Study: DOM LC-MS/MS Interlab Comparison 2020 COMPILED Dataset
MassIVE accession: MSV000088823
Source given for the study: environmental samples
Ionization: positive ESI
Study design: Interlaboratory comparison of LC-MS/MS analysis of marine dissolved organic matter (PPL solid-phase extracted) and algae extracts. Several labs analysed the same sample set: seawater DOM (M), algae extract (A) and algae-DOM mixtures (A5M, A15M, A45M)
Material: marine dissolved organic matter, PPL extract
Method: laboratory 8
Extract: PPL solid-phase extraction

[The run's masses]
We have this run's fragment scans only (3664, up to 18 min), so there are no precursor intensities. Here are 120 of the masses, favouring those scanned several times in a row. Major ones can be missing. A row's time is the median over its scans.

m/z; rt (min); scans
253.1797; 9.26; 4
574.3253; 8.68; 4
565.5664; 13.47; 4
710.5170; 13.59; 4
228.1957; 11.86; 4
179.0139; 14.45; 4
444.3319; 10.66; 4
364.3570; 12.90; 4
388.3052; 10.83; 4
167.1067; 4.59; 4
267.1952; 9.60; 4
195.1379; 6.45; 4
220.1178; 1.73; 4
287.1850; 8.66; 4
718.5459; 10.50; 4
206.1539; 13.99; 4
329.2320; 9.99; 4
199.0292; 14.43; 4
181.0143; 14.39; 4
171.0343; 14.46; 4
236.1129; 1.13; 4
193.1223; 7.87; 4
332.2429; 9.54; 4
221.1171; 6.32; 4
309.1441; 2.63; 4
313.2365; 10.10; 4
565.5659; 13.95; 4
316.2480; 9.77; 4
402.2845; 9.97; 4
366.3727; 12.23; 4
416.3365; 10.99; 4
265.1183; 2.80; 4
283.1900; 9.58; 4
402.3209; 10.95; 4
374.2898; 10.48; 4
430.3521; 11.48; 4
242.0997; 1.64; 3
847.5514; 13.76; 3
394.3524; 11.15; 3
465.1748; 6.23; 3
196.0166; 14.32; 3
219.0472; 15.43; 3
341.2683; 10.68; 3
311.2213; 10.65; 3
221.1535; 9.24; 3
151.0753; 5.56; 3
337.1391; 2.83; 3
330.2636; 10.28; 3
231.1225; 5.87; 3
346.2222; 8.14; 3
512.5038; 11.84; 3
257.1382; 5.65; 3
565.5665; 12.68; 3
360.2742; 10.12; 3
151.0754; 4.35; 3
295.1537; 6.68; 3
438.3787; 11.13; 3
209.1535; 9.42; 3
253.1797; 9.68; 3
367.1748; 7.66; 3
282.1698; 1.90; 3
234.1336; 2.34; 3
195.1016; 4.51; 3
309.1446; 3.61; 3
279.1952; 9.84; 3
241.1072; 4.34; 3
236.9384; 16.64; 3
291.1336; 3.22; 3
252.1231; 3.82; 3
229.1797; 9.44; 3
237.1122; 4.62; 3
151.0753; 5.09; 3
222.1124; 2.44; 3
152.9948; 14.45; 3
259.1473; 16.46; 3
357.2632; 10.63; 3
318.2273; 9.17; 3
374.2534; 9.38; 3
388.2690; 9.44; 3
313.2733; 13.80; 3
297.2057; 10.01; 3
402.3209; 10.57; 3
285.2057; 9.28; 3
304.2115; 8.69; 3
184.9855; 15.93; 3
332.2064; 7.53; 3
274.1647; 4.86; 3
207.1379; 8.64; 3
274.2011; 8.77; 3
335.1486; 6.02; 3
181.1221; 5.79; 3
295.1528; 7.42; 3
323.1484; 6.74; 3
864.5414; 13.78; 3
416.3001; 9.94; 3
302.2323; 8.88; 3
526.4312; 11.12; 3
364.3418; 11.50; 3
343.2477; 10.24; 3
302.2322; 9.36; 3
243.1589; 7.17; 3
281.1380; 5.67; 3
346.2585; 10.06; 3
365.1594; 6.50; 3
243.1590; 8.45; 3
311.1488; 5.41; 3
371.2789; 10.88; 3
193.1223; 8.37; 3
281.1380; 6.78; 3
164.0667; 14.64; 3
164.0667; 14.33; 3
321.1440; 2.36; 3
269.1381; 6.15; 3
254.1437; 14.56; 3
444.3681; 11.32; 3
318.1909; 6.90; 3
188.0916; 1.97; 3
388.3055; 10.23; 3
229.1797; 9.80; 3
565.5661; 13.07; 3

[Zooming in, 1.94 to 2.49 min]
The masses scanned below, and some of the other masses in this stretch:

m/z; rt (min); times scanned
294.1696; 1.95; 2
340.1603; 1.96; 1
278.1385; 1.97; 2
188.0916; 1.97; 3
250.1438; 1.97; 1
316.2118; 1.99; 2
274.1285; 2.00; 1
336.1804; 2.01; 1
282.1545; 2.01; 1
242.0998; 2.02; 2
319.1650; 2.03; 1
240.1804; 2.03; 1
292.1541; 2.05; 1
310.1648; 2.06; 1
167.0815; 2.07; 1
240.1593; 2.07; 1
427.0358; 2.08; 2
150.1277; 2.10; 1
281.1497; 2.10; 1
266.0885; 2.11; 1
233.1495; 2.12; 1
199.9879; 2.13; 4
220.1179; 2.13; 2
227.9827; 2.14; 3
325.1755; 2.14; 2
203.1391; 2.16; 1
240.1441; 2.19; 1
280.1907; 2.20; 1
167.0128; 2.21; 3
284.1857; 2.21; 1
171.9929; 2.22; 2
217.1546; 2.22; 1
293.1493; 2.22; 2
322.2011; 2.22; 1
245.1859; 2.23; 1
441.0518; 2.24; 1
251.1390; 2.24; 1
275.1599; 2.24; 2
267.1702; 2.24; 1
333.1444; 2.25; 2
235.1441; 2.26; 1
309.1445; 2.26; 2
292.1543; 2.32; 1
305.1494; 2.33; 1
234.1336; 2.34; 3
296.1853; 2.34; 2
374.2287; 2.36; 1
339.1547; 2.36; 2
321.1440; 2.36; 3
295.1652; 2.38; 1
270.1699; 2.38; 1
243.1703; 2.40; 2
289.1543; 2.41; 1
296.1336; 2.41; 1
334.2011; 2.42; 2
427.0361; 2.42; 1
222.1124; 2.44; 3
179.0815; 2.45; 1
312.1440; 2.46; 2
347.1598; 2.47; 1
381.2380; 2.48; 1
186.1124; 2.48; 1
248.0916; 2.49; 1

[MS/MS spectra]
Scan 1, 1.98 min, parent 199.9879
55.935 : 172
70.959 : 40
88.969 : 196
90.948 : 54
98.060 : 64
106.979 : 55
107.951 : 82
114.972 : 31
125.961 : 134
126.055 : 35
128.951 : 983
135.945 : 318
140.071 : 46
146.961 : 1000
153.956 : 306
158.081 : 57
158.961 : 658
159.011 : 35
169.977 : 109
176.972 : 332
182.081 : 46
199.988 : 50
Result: Reads as inorganic or metal-containing ion. (p = 0.80)

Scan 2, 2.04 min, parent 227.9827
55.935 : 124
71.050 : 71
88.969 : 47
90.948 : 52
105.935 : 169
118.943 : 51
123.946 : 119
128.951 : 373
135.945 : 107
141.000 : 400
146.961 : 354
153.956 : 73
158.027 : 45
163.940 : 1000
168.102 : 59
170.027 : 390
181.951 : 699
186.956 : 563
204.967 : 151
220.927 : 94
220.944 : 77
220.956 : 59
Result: Reads as inorganic or metal-containing ion. (p = 0.80)

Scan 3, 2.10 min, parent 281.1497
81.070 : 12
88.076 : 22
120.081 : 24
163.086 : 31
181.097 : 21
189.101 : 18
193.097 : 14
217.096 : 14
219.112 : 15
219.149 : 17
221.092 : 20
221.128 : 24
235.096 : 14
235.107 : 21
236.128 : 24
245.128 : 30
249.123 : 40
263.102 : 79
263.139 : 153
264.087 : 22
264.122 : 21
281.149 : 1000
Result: Tentative composition C14H21N2O4+. (p = 0.54).
Assigned peaks:
281.149: C14H21N2O4+ precursor
263.139: C14H19N2O3+
249.123: C13H17N2O3+
245.128: C14H17N2O2+
236.128: C13H18NO3+
235.107: C12H15N2O3+
221.128: C12H17N2O2+
221.092: C11H13N2O3+
219.112: C12H15N2O2+
193.097: C10H13N2O2+
181.097: C9H13N2O2+
163.086: C9H11N2O+
120.081: C8H10N+
88.076: C4H10NO+
81.070: C6H9+

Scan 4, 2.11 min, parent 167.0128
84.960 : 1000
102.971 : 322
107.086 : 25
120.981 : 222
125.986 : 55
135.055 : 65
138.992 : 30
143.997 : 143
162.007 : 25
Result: Reads as inorganic or metal-containing ion. (p = 0.80)

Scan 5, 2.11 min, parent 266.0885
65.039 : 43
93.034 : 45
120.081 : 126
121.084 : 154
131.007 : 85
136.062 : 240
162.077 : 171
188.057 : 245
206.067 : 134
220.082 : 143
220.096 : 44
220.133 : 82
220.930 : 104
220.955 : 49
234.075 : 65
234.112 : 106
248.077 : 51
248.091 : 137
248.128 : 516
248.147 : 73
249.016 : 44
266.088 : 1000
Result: Likely formula C10H11N5O4 ([M+H]+, ion C10H12N5O4+).

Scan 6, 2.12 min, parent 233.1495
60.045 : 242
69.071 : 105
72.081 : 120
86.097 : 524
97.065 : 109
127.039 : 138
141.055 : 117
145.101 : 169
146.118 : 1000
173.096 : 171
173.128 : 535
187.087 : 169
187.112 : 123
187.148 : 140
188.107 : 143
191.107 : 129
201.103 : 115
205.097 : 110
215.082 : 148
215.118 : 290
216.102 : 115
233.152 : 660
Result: Likely formula C10H20N2O4 ([M+H]+, ion C10H21N2O4+). (p = 0.80).
Possible structures for C10H20N2O4 [M+H]+ (probability):
CCC(C)C(NC(=O)C(N)CO)C(=O)OC (in silico) (0.05)
COC(=O)C(CC(C)C)NC(=O)C(N)CO (in silico) (0.05)
other (0.90)
Assigned peaks:
233.152: C10H21N2O4+ precursor
173.128: C8H17N2O2+
146.118: C7H16NO2+
141.055: C7H9O3+
127.039: C6H7O3+
97.065: C6H9O+
86.097: C5H12N+
72.081: C4H10N+
69.071: C5H9+
60.045: C2H6NO+

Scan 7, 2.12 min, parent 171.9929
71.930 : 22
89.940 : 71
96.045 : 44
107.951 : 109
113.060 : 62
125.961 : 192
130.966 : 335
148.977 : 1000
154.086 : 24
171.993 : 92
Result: Reads as inorganic or metal-containing ion. (p = 0.80)

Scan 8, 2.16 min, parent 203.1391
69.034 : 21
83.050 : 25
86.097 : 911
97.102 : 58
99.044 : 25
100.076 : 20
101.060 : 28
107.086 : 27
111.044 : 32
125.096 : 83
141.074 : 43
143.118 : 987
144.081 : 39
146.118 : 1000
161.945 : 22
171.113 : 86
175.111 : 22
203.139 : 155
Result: [M+H]+ of C9H18N2O3; a weak lead is methyl (2S)-2-[(2-aminoacetyl)amino]-4-methylpentanoate, COC(=O)C(CC(C)C)NC(=O)CN or something close to it. (p = 0.52). Likely class: Carboxylic acids and derivatives.
Possible structures for C9H18N2O3 [M+H]+ (probability):
methyl (2S)-2-[(2-aminoacetyl)amino]-4-methylpentanoate, COC(=O)C(CC(C)C)NC(=O)CN (0.38)
methyl (2S,3S)-2-[(2-aminoacetyl)amino]-3-methylpentanoate, CCC(C)C(NC(=O)CN)C(=O)OC (0.03)
other (0.59)
Assigned peaks:
203.139: C9H19N2O3+ precursor
171.113: C8H15N2O2+
146.118: C7H16NO2+
143.118: C7H15N2O+
125.096: C8H13O+
97.102: C7H13+
86.097: C5H12N+

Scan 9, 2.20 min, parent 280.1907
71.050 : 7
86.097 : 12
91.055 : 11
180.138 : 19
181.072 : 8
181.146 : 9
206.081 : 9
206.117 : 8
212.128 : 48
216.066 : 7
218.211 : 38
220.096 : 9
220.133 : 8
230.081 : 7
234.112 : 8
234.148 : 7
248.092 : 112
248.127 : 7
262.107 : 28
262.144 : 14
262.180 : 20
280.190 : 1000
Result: Tentative composition C16H26NO3+.

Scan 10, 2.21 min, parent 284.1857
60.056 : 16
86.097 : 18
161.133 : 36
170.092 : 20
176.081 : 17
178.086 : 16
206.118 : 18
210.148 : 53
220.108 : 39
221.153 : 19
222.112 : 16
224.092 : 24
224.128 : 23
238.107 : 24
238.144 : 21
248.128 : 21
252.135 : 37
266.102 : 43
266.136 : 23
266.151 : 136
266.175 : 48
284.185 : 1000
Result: Tentative composition C15H26NO4+.

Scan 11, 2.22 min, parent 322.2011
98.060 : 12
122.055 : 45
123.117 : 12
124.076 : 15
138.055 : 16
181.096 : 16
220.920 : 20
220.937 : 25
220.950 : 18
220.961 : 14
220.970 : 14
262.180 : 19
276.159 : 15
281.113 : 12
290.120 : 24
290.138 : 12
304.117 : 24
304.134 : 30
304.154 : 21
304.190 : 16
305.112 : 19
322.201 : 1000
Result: The ion is C18H28NO4+. A better scan would help confirm this.

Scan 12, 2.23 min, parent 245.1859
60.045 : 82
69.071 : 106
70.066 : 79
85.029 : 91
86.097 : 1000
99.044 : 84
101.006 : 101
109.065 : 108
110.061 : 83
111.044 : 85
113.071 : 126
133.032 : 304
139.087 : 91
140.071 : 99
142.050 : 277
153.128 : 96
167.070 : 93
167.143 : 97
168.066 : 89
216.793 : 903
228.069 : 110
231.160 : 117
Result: Tentative composition C12H25N2O3+.

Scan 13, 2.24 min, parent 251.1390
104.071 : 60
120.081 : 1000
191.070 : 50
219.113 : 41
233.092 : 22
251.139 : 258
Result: Likely formula C13H18N2O3 ([M+H]+, ion C13H19N2O3+). (p = 0.98). Likely class: Carboxylic acids and derivatives.
Possible structures for C13H18N2O3 [M+H]+ (probability):
4-[(2-amino-3-phenylpropanoyl)amino]butanoic acid, NC(Cc1ccccc1)C(=O)NCCCC(=O)O (in silico) (0.21)
other (0.79)
Assigned peaks:
251.139: C13H19N2O3+ precursor
219.113: C12H15N2O2+
191.070: C11H11O3+
120.081: C8H10N+
104.071: C4H10NO2+

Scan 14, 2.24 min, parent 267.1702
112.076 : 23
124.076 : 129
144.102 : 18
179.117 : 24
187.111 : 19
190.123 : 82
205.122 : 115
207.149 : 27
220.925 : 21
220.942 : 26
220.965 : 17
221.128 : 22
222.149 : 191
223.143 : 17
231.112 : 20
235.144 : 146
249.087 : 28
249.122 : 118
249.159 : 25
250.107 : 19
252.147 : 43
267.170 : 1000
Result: Tentative composition C14H23N2O3+. (p = 0.65).
Assigned peaks:
267.170: C14H23N2O3+ precursor
252.147: C13H20N2O3+•
249.159: C14H21N2O2+
235.144: C13H19N2O2+
222.149: C13H20NO2+
221.128: C12H17N2O2+
207.149: C12H19N2O+
205.122: C13H17O2+
190.123: C12H16NO+
179.117: C10H15N2O+
144.102: C7H14NO2+
124.076: C7H10NO+
112.076: C6H10NO+

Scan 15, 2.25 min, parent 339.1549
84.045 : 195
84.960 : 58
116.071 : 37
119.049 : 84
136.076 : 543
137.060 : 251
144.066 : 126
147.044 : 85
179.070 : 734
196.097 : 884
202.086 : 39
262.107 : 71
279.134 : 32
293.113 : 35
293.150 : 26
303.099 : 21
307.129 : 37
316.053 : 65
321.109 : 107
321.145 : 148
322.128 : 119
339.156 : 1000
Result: The ion is C16H23N2O6+. (p = 1.00).
Assigned peaks:
339.156: C16H23N2O6+ precursor
321.145: C16H21N2O5+
307.129: C15H19N2O5+
262.107: C14H16NO4+
202.086: C12H12NO2+
196.097: C10H14NO3+
179.070: C10H11O3+
147.044: C9H7O2+
144.066: C6H10NO3+
137.060: C8H9O2+
136.076: C8H10NO+
119.049: C8H7O+
116.071: C5H10NO2+
84.045: C4H6NO+

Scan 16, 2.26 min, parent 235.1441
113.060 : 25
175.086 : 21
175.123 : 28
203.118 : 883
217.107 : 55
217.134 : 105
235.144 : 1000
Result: The ion is C13H19N2O2+. (p = 1.00).
Assigned peaks:
235.144: C13H19N2O2+ precursor
217.134: C13H17N2O+
203.118: C12H15N2O+

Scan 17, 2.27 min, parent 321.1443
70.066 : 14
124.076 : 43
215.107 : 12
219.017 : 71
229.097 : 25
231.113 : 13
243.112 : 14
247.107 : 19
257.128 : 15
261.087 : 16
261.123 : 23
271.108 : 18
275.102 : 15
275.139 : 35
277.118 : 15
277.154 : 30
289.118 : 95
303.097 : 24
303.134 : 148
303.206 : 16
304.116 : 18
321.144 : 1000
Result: The ion is C16H21N2O5+. (p = 0.99).
Assigned peaks:
321.144: C16H21N2O5+ precursor
303.134: C16H19N2O4+
289.118: C15H17N2O4+
277.118: C14H17N2O4+
275.139: C15H19N2O3+
275.102: C14H15N2O4+
271.108: C15H15N2O3+
261.123: C14H17N2O3+
261.087: C13H13N2O4+
257.128: C15H17N2O2+
231.113: C13H15N2O2+
229.097: C13H13N2O2+
215.107: C14H15O2+
124.076: C7H10NO+
70.066: C4H8N+

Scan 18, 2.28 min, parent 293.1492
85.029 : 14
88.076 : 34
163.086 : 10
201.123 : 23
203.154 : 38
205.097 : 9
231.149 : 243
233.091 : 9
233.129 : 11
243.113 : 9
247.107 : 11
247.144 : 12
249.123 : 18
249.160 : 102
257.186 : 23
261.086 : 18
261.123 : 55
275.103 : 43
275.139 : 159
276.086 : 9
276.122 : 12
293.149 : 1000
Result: The ion is C15H21N2O4+. (p = 0.99).
Assigned peaks:
293.149: C15H21N2O4+ precursor
275.139: C15H19N2O3+
261.123: C14H17N2O3+
249.160: C14H21N2O2+
233.129: C13H17N2O2+
231.149: C14H19N2O+
203.154: C13H19N2+
201.123: C9H17N2O3+
163.086: C9H11N2O+
88.076: C4H10NO+
85.029: C4H5O2+

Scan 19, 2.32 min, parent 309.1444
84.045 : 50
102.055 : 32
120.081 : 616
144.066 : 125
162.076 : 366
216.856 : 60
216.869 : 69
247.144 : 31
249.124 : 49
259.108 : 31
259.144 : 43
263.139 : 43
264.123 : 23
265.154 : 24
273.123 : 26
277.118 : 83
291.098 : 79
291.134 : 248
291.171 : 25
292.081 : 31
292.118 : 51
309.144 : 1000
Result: Likely formula C15H20N2O5 ([M+H]+, ion C15H21N2O5+). (p = 0.95).
Assigned peaks:
309.144: C15H21N2O5+ precursor
292.118: C15H18NO5+
291.134: C15H19N2O4+
277.118: C14H17N2O4+
273.123: C15H17N2O3+
263.139: C14H19N2O3+
259.108: C14H15N2O3+
249.124: C13H17N2O3+
247.144: C14H19N2O2+
162.076: C6H12NO4+
144.066: C6H10NO3+
120.081: C8H10N+
102.055: C4H8NO2+
84.045: C4H6NO+

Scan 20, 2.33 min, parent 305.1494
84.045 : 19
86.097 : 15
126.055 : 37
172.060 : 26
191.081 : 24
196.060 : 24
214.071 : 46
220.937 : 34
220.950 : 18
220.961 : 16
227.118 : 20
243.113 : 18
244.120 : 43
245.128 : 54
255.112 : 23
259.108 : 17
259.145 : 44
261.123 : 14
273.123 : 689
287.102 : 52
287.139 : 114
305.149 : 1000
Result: Likely formula C16H20N2O4 ([M+H]+, ion C16H21N2O4+). (p = 0.75).
Assigned peaks:
305.149: C16H21N2O4+ precursor
287.139: C16H19N2O3+
273.123: C15H17N2O3+
259.145: C15H19N2O2+
245.128: C14H17N2O2+
126.055: C6H8NO2+

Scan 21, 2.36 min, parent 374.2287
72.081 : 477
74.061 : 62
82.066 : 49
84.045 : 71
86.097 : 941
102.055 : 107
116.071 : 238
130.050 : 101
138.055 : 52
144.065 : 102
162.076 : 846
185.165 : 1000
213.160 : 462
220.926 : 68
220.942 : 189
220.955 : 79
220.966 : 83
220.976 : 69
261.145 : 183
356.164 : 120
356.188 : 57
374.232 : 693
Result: Likely formula C17H31N3O6 ([M+H]+, ion C17H32N3O6+). (p = 0.95).
Assigned peaks:
374.232: C17H32N3O6+ precursor
261.145: C11H21N2O5+
213.160: C11H21N2O2+
185.165: C10H21N2O+
162.076: C6H12NO4+
144.065: C6H10NO3+
138.055: C7H8NO2+
130.050: C5H8NO3+
116.071: C5H10NO2+
102.055: C4H8NO2+
86.097: C5H12N+
84.045: C4H6NO+
82.066: C5H8N+
74.061: C3H8NO+
72.081: C4H10N+

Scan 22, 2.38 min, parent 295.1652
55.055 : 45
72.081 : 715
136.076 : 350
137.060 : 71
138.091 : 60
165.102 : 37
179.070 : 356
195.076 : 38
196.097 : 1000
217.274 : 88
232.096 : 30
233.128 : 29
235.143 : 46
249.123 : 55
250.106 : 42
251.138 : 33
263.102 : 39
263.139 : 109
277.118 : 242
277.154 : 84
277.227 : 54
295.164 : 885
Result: Likely formula C15H22N2O4 ([M+H]+, ion C15H23N2O4+). (p = 0.99).
Possible structures for C15H22N2O4 [M+H]+ (probability):
COC(=O)C(Cc1ccc(O)cc1)NC(=O)C(N)C(C)C (0.18)
other (0.82)
Assigned peaks:
295.164: C15H23N2O4+ precursor
277.154: C15H21N2O3+
263.139: C14H19N2O3+
249.123: C13H17N2O3+
196.097: C10H14NO3+
179.070: C10H11O3+
138.091: C8H12NO+
137.060: C8H9O2+
136.076: C8H10NO+
72.081: C4H10N+
55.055: C4H7+

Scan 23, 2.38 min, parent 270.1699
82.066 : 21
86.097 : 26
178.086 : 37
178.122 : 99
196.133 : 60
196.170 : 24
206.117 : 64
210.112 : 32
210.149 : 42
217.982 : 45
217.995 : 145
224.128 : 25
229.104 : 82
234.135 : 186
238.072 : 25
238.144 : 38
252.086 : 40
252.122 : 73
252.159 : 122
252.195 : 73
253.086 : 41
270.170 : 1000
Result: Tentative composition C14H24NO4+. This ion alone may not settle the call.

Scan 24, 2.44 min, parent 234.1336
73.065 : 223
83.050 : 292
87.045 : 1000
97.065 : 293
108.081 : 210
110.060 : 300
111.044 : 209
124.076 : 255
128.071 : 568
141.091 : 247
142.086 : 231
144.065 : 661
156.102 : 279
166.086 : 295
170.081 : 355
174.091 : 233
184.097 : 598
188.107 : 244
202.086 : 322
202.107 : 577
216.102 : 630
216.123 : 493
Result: Likely formula C10H19NO5 ([M+H]+, ion C10H20NO5+). (p = 0.97).
Assigned peaks:
216.123: C10H18NO4+
202.107: C9H16NO4+
184.097: C9H14NO3+
170.081: C8H12NO3+
166.086: C9H12NO2+
156.102: C8H14NO2+
144.065: C6H10NO3+
142.086: C7H12NO2+
141.091: C8H13O2+
128.071: C6H10NO2+
124.076: C7H10NO+
111.044: C6H7O2+
110.060: C6H8NO+
108.081: C7H10N+
97.065: C6H9O+
87.045: C4H7O2+
83.050: C5H7O+
73.065: C4H9O+

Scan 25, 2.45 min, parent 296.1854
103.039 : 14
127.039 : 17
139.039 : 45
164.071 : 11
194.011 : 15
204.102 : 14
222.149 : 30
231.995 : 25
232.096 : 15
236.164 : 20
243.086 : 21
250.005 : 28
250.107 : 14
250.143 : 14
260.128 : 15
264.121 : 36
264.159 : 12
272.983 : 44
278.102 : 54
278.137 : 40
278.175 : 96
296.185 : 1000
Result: Tentative composition C16H26NO4+.

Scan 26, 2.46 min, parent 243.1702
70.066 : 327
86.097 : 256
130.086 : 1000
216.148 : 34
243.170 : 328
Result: Likely formula C12H22N2O3 ([M+H]+, ion C12H23N2O3+). (p = 0.98).
Assigned peaks:
243.170: C12H23N2O3+ precursor
130.086: C6H12NO2+
86.097: C5H12N+
70.066: C4H8N+

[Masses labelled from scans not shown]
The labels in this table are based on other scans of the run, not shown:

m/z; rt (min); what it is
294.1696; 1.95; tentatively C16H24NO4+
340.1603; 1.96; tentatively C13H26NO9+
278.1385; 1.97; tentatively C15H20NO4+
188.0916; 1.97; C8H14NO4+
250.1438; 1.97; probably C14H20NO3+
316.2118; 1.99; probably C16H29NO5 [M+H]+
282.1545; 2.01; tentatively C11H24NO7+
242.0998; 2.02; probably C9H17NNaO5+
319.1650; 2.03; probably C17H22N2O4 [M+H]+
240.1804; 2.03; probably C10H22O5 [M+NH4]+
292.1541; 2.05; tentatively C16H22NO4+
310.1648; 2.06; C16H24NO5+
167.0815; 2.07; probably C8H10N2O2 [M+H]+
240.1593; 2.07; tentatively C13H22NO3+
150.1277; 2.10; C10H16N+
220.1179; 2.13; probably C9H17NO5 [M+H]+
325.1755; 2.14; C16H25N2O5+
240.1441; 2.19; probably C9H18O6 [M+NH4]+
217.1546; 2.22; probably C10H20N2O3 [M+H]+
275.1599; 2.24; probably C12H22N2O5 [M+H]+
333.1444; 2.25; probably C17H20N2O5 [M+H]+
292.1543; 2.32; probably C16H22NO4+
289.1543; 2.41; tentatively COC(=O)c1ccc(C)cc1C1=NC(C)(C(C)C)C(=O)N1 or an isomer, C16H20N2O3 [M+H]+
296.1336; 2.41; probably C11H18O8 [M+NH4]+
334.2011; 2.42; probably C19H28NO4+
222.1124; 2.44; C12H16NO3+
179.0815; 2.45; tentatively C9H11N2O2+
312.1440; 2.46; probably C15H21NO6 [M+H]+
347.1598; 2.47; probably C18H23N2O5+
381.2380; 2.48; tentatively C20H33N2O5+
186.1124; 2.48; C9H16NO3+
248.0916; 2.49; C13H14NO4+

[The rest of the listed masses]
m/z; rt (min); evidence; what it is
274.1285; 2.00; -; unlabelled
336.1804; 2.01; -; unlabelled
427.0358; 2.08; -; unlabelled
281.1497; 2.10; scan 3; tentatively C14H21N2O4+
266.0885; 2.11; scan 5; probably C10H11N5O4 [M+H]+
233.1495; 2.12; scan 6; probably C10H20N2O4 [M+H]+
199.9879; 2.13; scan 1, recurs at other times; probably an inorganic or metal-containing ion (perhaps background, or a peak's tail)
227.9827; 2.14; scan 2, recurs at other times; probably an inorganic or metal-containing ion (perhaps background, or a peak's tail)
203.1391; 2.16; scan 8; tentatively methyl (2S)-2-[(2-aminoacetyl)amino]-4-methylpentanoate or an isomer, C9H18N2O3 [M+H]+
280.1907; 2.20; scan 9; tentatively C16H26NO3+
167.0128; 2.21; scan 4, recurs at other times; probably an inorganic or metal-containing ion (perhaps background, or a peak's tail)
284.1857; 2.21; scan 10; tentatively C15H26NO4+
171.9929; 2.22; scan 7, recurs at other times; probably an inorganic or metal-containing ion (perhaps background, or a peak's tail)
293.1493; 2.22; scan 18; C15H21N2O4+
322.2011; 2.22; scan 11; probably C18H28NO4+
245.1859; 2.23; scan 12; tentatively C12H25N2O3+
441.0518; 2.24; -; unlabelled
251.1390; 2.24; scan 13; probably C13H18N2O3 [M+H]+
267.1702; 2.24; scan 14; tentatively C14H23N2O3+
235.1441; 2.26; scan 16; C13H19N2O2+
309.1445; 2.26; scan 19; probably C15H20N2O5 [M+H]+
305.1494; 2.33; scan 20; probably C16H20N2O4 [M+H]+
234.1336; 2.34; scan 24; probably C10H19NO5 [M+H]+
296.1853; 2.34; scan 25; tentatively C16H26NO4+
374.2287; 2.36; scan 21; probably C17H31N3O6 [M+H]+
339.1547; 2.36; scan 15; C16H23N2O6+
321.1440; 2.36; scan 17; C16H21N2O5+
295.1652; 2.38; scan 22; probably C15H22N2O4 [M+H]+
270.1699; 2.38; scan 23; tentatively C14H24NO4+
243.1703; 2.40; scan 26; probably C12H22N2O3 [M+H]+
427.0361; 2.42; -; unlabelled